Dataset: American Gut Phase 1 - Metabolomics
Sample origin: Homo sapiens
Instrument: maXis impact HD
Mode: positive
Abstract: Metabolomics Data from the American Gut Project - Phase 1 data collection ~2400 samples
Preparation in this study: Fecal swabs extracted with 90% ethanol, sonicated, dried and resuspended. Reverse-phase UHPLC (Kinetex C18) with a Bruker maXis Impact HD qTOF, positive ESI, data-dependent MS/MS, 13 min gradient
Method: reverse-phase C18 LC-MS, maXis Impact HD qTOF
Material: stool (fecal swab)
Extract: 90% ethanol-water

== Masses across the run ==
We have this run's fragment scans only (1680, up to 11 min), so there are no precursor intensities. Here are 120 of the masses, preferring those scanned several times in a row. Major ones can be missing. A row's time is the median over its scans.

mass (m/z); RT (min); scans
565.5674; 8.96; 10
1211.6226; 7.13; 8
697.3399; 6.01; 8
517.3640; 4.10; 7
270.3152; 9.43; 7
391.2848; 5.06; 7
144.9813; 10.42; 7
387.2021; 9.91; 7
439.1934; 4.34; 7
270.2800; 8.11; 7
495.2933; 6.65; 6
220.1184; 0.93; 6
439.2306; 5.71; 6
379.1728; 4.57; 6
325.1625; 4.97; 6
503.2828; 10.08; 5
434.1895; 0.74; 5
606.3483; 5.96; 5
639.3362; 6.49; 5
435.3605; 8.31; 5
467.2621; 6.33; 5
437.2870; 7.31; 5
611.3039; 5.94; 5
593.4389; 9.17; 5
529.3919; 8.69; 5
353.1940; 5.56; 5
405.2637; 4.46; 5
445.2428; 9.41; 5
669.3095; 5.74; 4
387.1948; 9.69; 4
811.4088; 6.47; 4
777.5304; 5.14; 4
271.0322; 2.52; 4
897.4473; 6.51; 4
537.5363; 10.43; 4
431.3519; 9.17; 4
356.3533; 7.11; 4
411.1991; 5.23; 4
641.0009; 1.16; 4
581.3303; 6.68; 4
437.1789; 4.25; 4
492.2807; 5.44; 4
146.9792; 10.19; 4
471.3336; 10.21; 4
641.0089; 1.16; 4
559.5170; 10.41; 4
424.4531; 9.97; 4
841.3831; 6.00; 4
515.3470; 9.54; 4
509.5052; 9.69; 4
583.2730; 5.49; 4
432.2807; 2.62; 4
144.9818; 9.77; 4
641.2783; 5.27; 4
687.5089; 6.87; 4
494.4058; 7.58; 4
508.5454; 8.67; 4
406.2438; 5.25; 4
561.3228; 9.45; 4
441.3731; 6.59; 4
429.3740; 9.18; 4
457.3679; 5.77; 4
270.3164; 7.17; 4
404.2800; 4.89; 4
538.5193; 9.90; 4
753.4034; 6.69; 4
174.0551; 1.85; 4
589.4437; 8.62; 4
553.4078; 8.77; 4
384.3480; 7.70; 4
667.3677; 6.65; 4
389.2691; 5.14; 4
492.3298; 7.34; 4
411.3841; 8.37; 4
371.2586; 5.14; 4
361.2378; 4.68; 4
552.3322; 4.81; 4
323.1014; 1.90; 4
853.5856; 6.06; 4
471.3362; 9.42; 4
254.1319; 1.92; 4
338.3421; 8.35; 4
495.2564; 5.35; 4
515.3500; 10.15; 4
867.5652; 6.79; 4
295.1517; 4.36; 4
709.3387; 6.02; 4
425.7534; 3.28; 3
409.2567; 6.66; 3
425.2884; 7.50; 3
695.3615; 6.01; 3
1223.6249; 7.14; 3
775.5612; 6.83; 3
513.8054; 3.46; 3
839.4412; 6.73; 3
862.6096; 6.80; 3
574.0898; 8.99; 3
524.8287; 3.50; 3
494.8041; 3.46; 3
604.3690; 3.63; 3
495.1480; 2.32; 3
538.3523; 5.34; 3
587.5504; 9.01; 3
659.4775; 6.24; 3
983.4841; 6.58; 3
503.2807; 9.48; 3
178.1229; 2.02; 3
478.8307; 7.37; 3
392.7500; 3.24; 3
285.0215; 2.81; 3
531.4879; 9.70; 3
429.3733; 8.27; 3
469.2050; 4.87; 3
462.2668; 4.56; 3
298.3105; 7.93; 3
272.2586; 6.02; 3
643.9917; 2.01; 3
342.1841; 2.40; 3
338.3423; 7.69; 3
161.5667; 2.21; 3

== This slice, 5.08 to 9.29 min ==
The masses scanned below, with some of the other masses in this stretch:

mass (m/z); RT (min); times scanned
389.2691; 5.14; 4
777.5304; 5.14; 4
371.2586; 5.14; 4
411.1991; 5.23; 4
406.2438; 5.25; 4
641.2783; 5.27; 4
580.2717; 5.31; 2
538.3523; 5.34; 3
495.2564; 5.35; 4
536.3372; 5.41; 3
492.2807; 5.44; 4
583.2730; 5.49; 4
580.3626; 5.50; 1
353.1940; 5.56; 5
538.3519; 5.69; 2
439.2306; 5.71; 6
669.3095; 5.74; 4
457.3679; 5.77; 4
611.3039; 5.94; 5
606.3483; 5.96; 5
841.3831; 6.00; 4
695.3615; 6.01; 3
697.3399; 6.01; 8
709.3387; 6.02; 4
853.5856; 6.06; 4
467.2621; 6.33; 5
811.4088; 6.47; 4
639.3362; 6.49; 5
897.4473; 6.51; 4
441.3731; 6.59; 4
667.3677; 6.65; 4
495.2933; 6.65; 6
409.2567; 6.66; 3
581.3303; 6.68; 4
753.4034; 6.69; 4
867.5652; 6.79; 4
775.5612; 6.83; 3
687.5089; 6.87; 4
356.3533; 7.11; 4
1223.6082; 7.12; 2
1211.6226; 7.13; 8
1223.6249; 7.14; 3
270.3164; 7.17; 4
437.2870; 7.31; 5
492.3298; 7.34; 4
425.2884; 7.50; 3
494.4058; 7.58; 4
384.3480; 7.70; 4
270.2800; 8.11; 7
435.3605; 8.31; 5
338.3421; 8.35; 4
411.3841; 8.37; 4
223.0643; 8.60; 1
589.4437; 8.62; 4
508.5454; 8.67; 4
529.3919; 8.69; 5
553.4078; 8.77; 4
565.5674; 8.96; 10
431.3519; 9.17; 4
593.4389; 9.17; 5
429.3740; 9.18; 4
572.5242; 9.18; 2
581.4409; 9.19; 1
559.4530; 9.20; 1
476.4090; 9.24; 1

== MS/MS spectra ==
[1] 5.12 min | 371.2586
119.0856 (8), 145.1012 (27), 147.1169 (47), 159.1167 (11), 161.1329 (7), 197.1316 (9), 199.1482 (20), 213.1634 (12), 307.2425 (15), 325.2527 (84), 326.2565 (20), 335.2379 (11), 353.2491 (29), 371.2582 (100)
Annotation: Ion formula C24H35O3+; adduct and structure open.
Peak formulas, by exact mass: 371.2582 C24H35O3+ precursor | 335.2379 C24H31O+ (loss of 2 H2O) | 325.2527 C23H33O+ (loss of CH2O2) | 307.2425 C23H31+ (loss of CH2O2 + H2O) | 213.1634 C16H21+ (loss of C8H14O3) | 199.1482 C15H19+ (loss of C9H16O3) | 197.1316 C15H17+ (loss of C9H18O3) | 161.1329 C12H17+ | 159.1167 C12H15+ | 147.1169 C11H15+ | 145.1012 C11H13+ | 119.0856 C9H11+

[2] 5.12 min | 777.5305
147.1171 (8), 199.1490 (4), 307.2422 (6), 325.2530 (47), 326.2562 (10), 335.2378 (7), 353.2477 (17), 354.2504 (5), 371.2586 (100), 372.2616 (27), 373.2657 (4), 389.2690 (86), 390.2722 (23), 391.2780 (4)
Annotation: Ion formula C48H73O8+; adduct and structure open.
Peak formulas, by exact mass: 389.2690 C24H37O4+ | 371.2586 C24H35O3+ | 353.2477 C24H33O2+ | 335.2378 C24H31O+ | 325.2530 C23H33O+ | 307.2422 C23H31+ | 147.1171 C11H15+

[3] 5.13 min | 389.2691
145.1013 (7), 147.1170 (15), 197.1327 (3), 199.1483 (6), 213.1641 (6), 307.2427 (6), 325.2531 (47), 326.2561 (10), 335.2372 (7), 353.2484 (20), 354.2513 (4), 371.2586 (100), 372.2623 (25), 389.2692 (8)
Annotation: Ion formula C24H37O4+; adduct and structure open.
Peak formulas, by exact mass: 389.2692 C24H37O4+ precursor | 371.2586 C24H35O3+ (loss of H2O) | 353.2484 C24H33O2+ (loss of 2 H2O) | 335.2372 C24H31O+ (loss of 3 H2O) | 325.2531 C23H33O+ (loss of CH2O2 + H2O) | 307.2427 C23H31+ | 213.1641 C16H21+ (loss of C8H16O4) | 199.1483 C15H19+ (loss of C9H18O4) | 147.1170 C11H15+ | 145.1013 C11H13+

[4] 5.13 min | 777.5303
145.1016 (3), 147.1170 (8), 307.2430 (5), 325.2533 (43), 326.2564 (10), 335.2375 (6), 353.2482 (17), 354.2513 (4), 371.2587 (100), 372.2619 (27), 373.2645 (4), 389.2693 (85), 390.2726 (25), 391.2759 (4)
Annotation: Ion formula C48H73O8+; adduct and structure open.
Peak formulas, by exact mass: 389.2693 C24H37O4+ | 371.2587 C24H35O3+ | 353.2482 C24H33O2+ | 335.2375 C24H31O+ | 325.2533 C23H33O+ | 307.2430 C23H31+ | 147.1170 C11H15+

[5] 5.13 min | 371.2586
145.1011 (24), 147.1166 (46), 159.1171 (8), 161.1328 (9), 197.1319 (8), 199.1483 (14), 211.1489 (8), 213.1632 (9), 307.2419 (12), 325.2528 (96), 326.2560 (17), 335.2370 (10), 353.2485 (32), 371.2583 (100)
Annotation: Ion formula C24H35O3+; adduct and structure open. Class: Steroids and steroid derivatives.
Peak formulas, by exact mass: 371.2583 C24H35O3+ precursor | 353.2485 C24H33O2+ (loss of H2O) | 335.2370 C24H31O+ (loss of 2 H2O) | 325.2528 C23H33O+ (loss of CH2O2) | 307.2419 C23H31+ (loss of CH2O2 + H2O) | 213.1632 C16H21+ (loss of C8H14O3) | 211.1489 C16H19+ (loss of C8H16O3) | 199.1483 C15H19+ (loss of C9H16O3) | 197.1319 C15H17+ (loss of C9H18O3) | 161.1328 C12H17+ | 159.1171 C12H15+ | 147.1166 C11H15+ | 145.1011 C11H13+

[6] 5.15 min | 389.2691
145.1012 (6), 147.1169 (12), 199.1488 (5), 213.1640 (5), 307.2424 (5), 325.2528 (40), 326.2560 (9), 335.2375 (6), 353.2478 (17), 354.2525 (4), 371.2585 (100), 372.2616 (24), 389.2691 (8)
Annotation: Ion formula C24H37O4+; adduct and structure open.
Peak formulas, by exact mass: 389.2691 C24H37O4+ precursor | 371.2585 C24H35O3+ (loss of H2O) | 353.2478 C24H33O2+ (loss of 2 H2O) | 335.2375 C24H31O+ (loss of 3 H2O) | 325.2528 C23H33O+ (loss of CH2O2 + H2O) | 307.2424 C23H31+ | 213.1640 C16H21+ (loss of C8H16O4) | 199.1488 C15H19+ (loss of C9H18O4) | 147.1169 C11H15+ | 145.1012 C11H13+

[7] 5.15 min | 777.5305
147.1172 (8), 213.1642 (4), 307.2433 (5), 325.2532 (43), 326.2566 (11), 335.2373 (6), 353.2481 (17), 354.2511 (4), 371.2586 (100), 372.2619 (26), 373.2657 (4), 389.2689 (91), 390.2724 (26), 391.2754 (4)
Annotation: Ion formula C48H73O8+; adduct and structure open.
Peak formulas, by exact mass: 389.2689 C24H37O4+ | 371.2586 C24H35O3+ | 353.2481 C24H33O2+ | 335.2373 C24H31O+ | 325.2532 C23H33O+ | 307.2433 C23H31+ | 147.1172 C11H15+

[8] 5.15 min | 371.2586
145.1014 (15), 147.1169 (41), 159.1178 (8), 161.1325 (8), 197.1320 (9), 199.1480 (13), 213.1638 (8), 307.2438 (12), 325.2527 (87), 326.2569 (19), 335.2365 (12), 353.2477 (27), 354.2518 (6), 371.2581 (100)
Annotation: Ion formula C24H35O3+; adduct and structure open.
Peak formulas, by exact mass: 371.2581 C24H35O3+ precursor | 353.2477 C24H33O2+ (loss of H2O) | 335.2365 C24H31O+ (loss of 2 H2O) | 325.2527 C23H33O+ (loss of CH2O2) | 213.1638 C16H21+ (loss of C8H14O3) | 199.1480 C15H19+ (loss of C9H16O3) | 197.1320 C15H17+ (loss of C9H18O3) | 161.1325 C12H17+ | 147.1169 C11H15+ | 145.1014 C11H13+

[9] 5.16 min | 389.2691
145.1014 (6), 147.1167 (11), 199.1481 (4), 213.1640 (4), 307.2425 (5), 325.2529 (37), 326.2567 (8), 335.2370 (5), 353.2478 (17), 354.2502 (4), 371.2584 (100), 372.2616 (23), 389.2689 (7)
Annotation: Ion formula C24H37O4+; adduct and structure open. Class: Steroids and steroid derivatives.
Peak formulas, by exact mass: 389.2689 C24H37O4+ precursor | 371.2584 C24H35O3+ (loss of H2O) | 353.2478 C24H33O2+ (loss of 2 H2O) | 335.2370 C24H31O+ (loss of 3 H2O) | 325.2529 C23H33O+ (loss of CH2O2 + H2O) | 307.2425 C23H31+ | 213.1640 C16H21+ (loss of C8H16O4) | 199.1481 C15H19+ (loss of C9H18O4) | 147.1167 C11H15+ | 145.1014 C11H13+

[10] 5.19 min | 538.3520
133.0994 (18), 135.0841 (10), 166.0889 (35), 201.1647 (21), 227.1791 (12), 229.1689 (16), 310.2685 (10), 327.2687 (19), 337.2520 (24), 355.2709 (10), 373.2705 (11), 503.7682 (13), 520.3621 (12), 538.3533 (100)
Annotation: Tentative composition C33H48NO5+. This scan alone may not settle the call.

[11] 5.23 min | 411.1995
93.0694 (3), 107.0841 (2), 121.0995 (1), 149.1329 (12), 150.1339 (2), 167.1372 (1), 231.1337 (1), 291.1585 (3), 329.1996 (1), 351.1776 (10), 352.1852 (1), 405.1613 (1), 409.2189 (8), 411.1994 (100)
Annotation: Likely formula C19H32O8 ([M+Na]+, ion C19H32NaO8+).
Peak formulas, by exact mass: 411.1994 C19H32NaO8+ precursor | 351.1776 C17H28NaO6+ (loss of C2H4O2) | 291.1585 C17H23O4+ | 231.1337 C13H20NaO2+ (loss of C6H12O6) | 149.1329 C11H17+ | 93.0694 C7H9+

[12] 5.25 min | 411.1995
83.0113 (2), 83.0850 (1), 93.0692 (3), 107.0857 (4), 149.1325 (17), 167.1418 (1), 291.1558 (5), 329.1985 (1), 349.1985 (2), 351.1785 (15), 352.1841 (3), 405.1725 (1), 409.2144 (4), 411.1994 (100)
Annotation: Likely formula C19H32O8 ([M+Na]+, ion C19H32NaO8+). Class: Carboxylic acids and derivatives.
Peak formulas, by exact mass: 411.1994 C19H32NaO8+ precursor | 349.1985 C18H30NaO5+ (loss of CH2O3) | 291.1558 C15H24NaO4+ (loss of C4H8O4) | 167.1418 C11H19O+ | 149.1325 C11H17+ | 107.0857 C8H11+ | 93.0692 C7H9+ | 83.0850 C6H11+

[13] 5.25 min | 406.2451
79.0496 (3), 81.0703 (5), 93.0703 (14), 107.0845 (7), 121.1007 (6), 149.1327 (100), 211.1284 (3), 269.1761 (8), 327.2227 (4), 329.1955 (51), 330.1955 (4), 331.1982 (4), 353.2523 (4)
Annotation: Elutes with scan 11, and together they fit one molecule, C19H32O8, as [M+Na]+ there and [M+NH4]+ here. So this ion is probably C19H36NO8+.
Peak formulas, by exact mass: 329.1955 C17H29O6+ (loss of C2H7NO2) | 149.1327 C11H17+ | 121.1007 C9H13+ | 107.0845 C8H11+ | 93.0703 C7H9+ | 81.0703 C6H9+

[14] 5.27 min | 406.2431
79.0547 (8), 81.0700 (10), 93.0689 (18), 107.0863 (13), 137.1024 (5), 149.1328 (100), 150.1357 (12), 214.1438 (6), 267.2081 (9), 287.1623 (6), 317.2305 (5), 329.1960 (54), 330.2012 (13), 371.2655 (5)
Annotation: Elutes with scan 11, and together they fit one molecule, C19H32O8, as [M+Na]+ there and [M+NH4]+ here. That would make the ion C19H36NO8+.
Peak formulas, by exact mass: 329.1960 C17H29O6+ (loss of C2H7NO2) | 317.2305 C17H33O5+ (loss of C2H3NO3) | 287.1623 C18H23O3+ | 214.1438 C11H20NO3+ (loss of C8H16O5) | 149.1328 C11H17+ | 93.0689 C7H9+ | 81.0700 C6H9+ | 79.0547 C6H7+

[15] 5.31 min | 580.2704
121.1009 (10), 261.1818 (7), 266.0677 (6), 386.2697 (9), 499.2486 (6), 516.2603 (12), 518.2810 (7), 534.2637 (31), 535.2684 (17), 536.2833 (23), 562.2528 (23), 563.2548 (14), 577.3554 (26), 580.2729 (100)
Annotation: Losses from the precursor: CH2O2 to 534.2637. Fragments with one fitting formula: 121.1009 C9H13+.

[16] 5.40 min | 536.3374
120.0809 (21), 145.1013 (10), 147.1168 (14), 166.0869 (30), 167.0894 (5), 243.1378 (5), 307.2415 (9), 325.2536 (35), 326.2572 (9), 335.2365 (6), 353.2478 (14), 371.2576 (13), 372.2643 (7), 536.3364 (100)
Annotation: Likely formula C33H45NO5 ([M+H]+, ion C33H46NO5+). Class: Steroids and steroid derivatives.
Peak formulas, by exact mass: 536.3364 C33H46NO5+ precursor | 372.2643 C24H36O3+• | 371.2576 C24H35O3+ (loss of C9H11NO2) | 353.2478 C24H33O2+ (loss of C9H13NO3) | 335.2365 C24H31O+ | 325.2536 C23H33O+ | 307.2415 C23H31+ | 243.1378 C16H19O2+ | 166.0869 C9H12NO2+ | 147.1168 C11H15+ | 145.1013 C11H13+ | 120.0809 C8H10N+

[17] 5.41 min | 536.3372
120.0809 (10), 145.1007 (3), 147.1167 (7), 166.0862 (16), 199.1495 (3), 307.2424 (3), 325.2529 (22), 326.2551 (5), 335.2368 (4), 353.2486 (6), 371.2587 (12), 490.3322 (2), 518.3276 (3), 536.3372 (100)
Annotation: Likely formula C33H45NO5 ([M+H]+, ion C33H46NO5+).
Peak formulas, by exact mass: 536.3372 C33H46NO5+ precursor | 518.3276 C33H44NO4+ (loss of H2O) | 490.3322 C32H44NO3+ (loss of CH2O2) | 371.2587 C24H35O3+ (loss of C9H11NO2) | 353.2486 C24H33O2+ (loss of C9H13NO3) | 335.2368 C24H31O+ | 325.2529 C23H33O+ | 307.2424 C23H31+ | 166.0862 C9H12NO2+ | 147.1167 C11H15+ | 145.1007 C11H13+ | 120.0809 C8H10N+

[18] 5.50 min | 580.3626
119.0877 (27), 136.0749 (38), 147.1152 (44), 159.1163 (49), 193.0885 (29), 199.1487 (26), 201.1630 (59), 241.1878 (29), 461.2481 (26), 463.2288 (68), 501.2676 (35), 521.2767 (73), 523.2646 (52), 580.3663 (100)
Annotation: Fragments with one fitting formula: 159.1163 C12H15+.

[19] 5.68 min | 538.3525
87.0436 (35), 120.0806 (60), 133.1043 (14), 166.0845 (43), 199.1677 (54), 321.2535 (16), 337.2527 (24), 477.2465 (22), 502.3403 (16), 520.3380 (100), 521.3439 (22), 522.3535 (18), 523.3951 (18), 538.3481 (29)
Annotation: Ion formula C33H48NO5+; adduct and structure open.
Peak formulas, by exact mass: 538.3481 C33H48NO5+ precursor | 520.3380 C33H46NO4+ (loss of H2O) | 337.2527 C24H33O+ | 199.1677 C12H23O2+ | 120.0806 C8H10N+ | 87.0436 C4H7O2+
Possible structures for C33H47NO5 [M+H]+ (probability): 7-oxophenylalaninolithocholic acid, CC(CCC(=O)NC(Cc1ccccc1)C(=O)O)C1CCC2C3C(=O)CC4CC(O)CCC4(C)C3CCC12C, p=0.12 | CC(CCC(=O)NC(Cc1ccccc1)C(=O)O)C1CCC2C3C(O)CC4CC(=O)CCC4(C)C3CCC12C (in silico), p=0.04 | other, p=0.84

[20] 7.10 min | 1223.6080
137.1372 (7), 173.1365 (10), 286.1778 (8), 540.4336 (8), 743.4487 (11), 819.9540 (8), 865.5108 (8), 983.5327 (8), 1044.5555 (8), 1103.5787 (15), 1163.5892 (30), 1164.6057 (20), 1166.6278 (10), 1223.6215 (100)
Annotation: Losses from the precursor: C2H4O2 to 1163.5892.

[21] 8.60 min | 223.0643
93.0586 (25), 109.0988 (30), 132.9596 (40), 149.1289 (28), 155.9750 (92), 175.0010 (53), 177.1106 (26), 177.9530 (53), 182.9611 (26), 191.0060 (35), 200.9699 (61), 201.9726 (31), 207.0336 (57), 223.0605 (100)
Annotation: Unknown.

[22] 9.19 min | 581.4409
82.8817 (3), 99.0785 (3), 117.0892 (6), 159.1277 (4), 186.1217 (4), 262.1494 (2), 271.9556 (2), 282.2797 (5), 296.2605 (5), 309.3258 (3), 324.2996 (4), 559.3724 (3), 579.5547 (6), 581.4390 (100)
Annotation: Tentative composition C32H62NaO7+. Another ion of the same compound would help confirm this.

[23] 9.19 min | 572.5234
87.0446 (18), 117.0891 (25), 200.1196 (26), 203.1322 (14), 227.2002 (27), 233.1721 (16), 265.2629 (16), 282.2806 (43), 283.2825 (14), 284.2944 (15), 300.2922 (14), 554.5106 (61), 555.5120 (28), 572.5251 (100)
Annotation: Tentative composition C34H70NO5+.

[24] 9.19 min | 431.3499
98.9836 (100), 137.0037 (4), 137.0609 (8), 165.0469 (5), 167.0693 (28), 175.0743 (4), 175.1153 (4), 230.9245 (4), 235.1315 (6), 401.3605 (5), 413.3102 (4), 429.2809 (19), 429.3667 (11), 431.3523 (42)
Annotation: Tentative composition C28H47O3+. This scan alone may not settle the call. Some main peaks are unassigned, so the spectrum may be mixed.

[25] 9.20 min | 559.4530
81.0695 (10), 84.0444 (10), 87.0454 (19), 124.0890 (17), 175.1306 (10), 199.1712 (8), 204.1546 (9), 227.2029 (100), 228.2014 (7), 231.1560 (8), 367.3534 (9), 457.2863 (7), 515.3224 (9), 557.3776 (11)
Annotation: Ion formula C32H63O7+; adduct and structure open. This scan alone may not settle the call.

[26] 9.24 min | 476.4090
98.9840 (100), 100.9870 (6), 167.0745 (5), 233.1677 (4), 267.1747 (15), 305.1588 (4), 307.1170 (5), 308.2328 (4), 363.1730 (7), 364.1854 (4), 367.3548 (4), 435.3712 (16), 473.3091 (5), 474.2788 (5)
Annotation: Tentative composition C30H54NO3+. This scan alone may not settle the call. Some main peaks are unassigned, so the spectrum may be mixed.

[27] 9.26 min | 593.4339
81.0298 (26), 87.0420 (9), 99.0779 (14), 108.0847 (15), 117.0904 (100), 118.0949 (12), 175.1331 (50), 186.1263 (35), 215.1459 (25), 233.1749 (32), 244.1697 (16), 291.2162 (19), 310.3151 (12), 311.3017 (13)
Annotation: Tentatively the lipid HexCer 24:1;O3 (C30H57NO9, [M+NH4]+). This scan alone may not settle the call.
Peak formulas, by exact mass: 291.2162 C15H31O5+ | 244.1697 C16H22NO+ | 233.1749 C12H25O4+ | 186.1263 C13H16N+ | 175.1331 C9H19O3+ | 117.0904 C6H13O2+

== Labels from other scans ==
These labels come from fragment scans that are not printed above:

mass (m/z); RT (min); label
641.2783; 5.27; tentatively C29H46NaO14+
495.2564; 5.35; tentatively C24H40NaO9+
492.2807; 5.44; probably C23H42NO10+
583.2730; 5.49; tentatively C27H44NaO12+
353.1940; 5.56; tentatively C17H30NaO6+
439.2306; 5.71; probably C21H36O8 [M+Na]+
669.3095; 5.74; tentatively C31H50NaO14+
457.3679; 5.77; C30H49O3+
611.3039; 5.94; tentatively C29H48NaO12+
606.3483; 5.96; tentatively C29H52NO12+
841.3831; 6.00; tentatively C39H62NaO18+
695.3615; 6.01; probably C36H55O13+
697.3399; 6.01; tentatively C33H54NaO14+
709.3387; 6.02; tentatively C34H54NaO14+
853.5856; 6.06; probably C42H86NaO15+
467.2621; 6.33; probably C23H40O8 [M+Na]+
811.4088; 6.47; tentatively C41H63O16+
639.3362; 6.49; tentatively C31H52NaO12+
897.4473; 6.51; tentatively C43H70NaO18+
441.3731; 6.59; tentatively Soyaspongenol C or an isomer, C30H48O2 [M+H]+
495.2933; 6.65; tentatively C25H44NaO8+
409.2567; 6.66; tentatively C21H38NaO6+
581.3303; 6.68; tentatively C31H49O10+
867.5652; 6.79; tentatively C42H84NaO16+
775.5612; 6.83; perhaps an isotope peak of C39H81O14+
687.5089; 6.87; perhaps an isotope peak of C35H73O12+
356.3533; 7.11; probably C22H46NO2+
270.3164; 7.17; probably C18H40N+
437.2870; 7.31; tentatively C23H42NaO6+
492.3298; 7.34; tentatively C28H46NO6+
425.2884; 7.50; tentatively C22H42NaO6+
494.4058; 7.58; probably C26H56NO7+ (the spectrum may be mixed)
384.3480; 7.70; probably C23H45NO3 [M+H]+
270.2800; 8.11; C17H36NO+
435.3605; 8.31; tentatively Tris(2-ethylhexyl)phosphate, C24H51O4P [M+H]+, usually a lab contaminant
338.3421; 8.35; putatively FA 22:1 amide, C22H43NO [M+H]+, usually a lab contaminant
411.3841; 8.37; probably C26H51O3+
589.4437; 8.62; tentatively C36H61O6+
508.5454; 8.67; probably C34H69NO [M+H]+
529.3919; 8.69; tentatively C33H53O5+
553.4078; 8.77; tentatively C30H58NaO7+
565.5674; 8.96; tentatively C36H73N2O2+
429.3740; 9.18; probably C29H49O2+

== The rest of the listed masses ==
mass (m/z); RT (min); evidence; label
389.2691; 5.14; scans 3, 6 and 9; C24H37O4+
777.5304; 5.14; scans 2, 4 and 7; C48H73O8+
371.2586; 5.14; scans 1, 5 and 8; C24H35O3+
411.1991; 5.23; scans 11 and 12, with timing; probably [M+Na]+ of the molecule that gives 406.2438 (C19H32O8)
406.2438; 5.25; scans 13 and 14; probably C19H32O8 [M+NH4]+
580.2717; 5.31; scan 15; not assigned
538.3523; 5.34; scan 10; tentatively C33H48NO5+
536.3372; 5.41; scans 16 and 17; probably C33H45NO5 [M+H]+
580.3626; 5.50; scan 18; not assigned
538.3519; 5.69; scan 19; C33H48NO5+
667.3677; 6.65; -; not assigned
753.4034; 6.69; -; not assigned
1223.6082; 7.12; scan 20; not assigned
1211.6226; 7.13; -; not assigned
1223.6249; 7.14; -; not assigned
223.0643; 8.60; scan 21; not assigned
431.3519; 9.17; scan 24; tentatively C28H47O3+ (the spectrum may be mixed)
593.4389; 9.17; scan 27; tentatively HexCer 24:1;O3, C30H57NO9 [M+NH4]+
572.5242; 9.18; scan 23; tentatively C34H70NO5+
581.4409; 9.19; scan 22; tentatively C32H62NaO7+
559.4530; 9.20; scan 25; probably C32H63O7+
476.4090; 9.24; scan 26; tentatively C30H54NO3+ (the spectrum may be mixed)

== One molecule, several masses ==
- At 5.25 min, 2 masses probably come from one molecule, C19H32O8: 406.2438 [M+NH4]+ and 411.1991 [M+Na]+.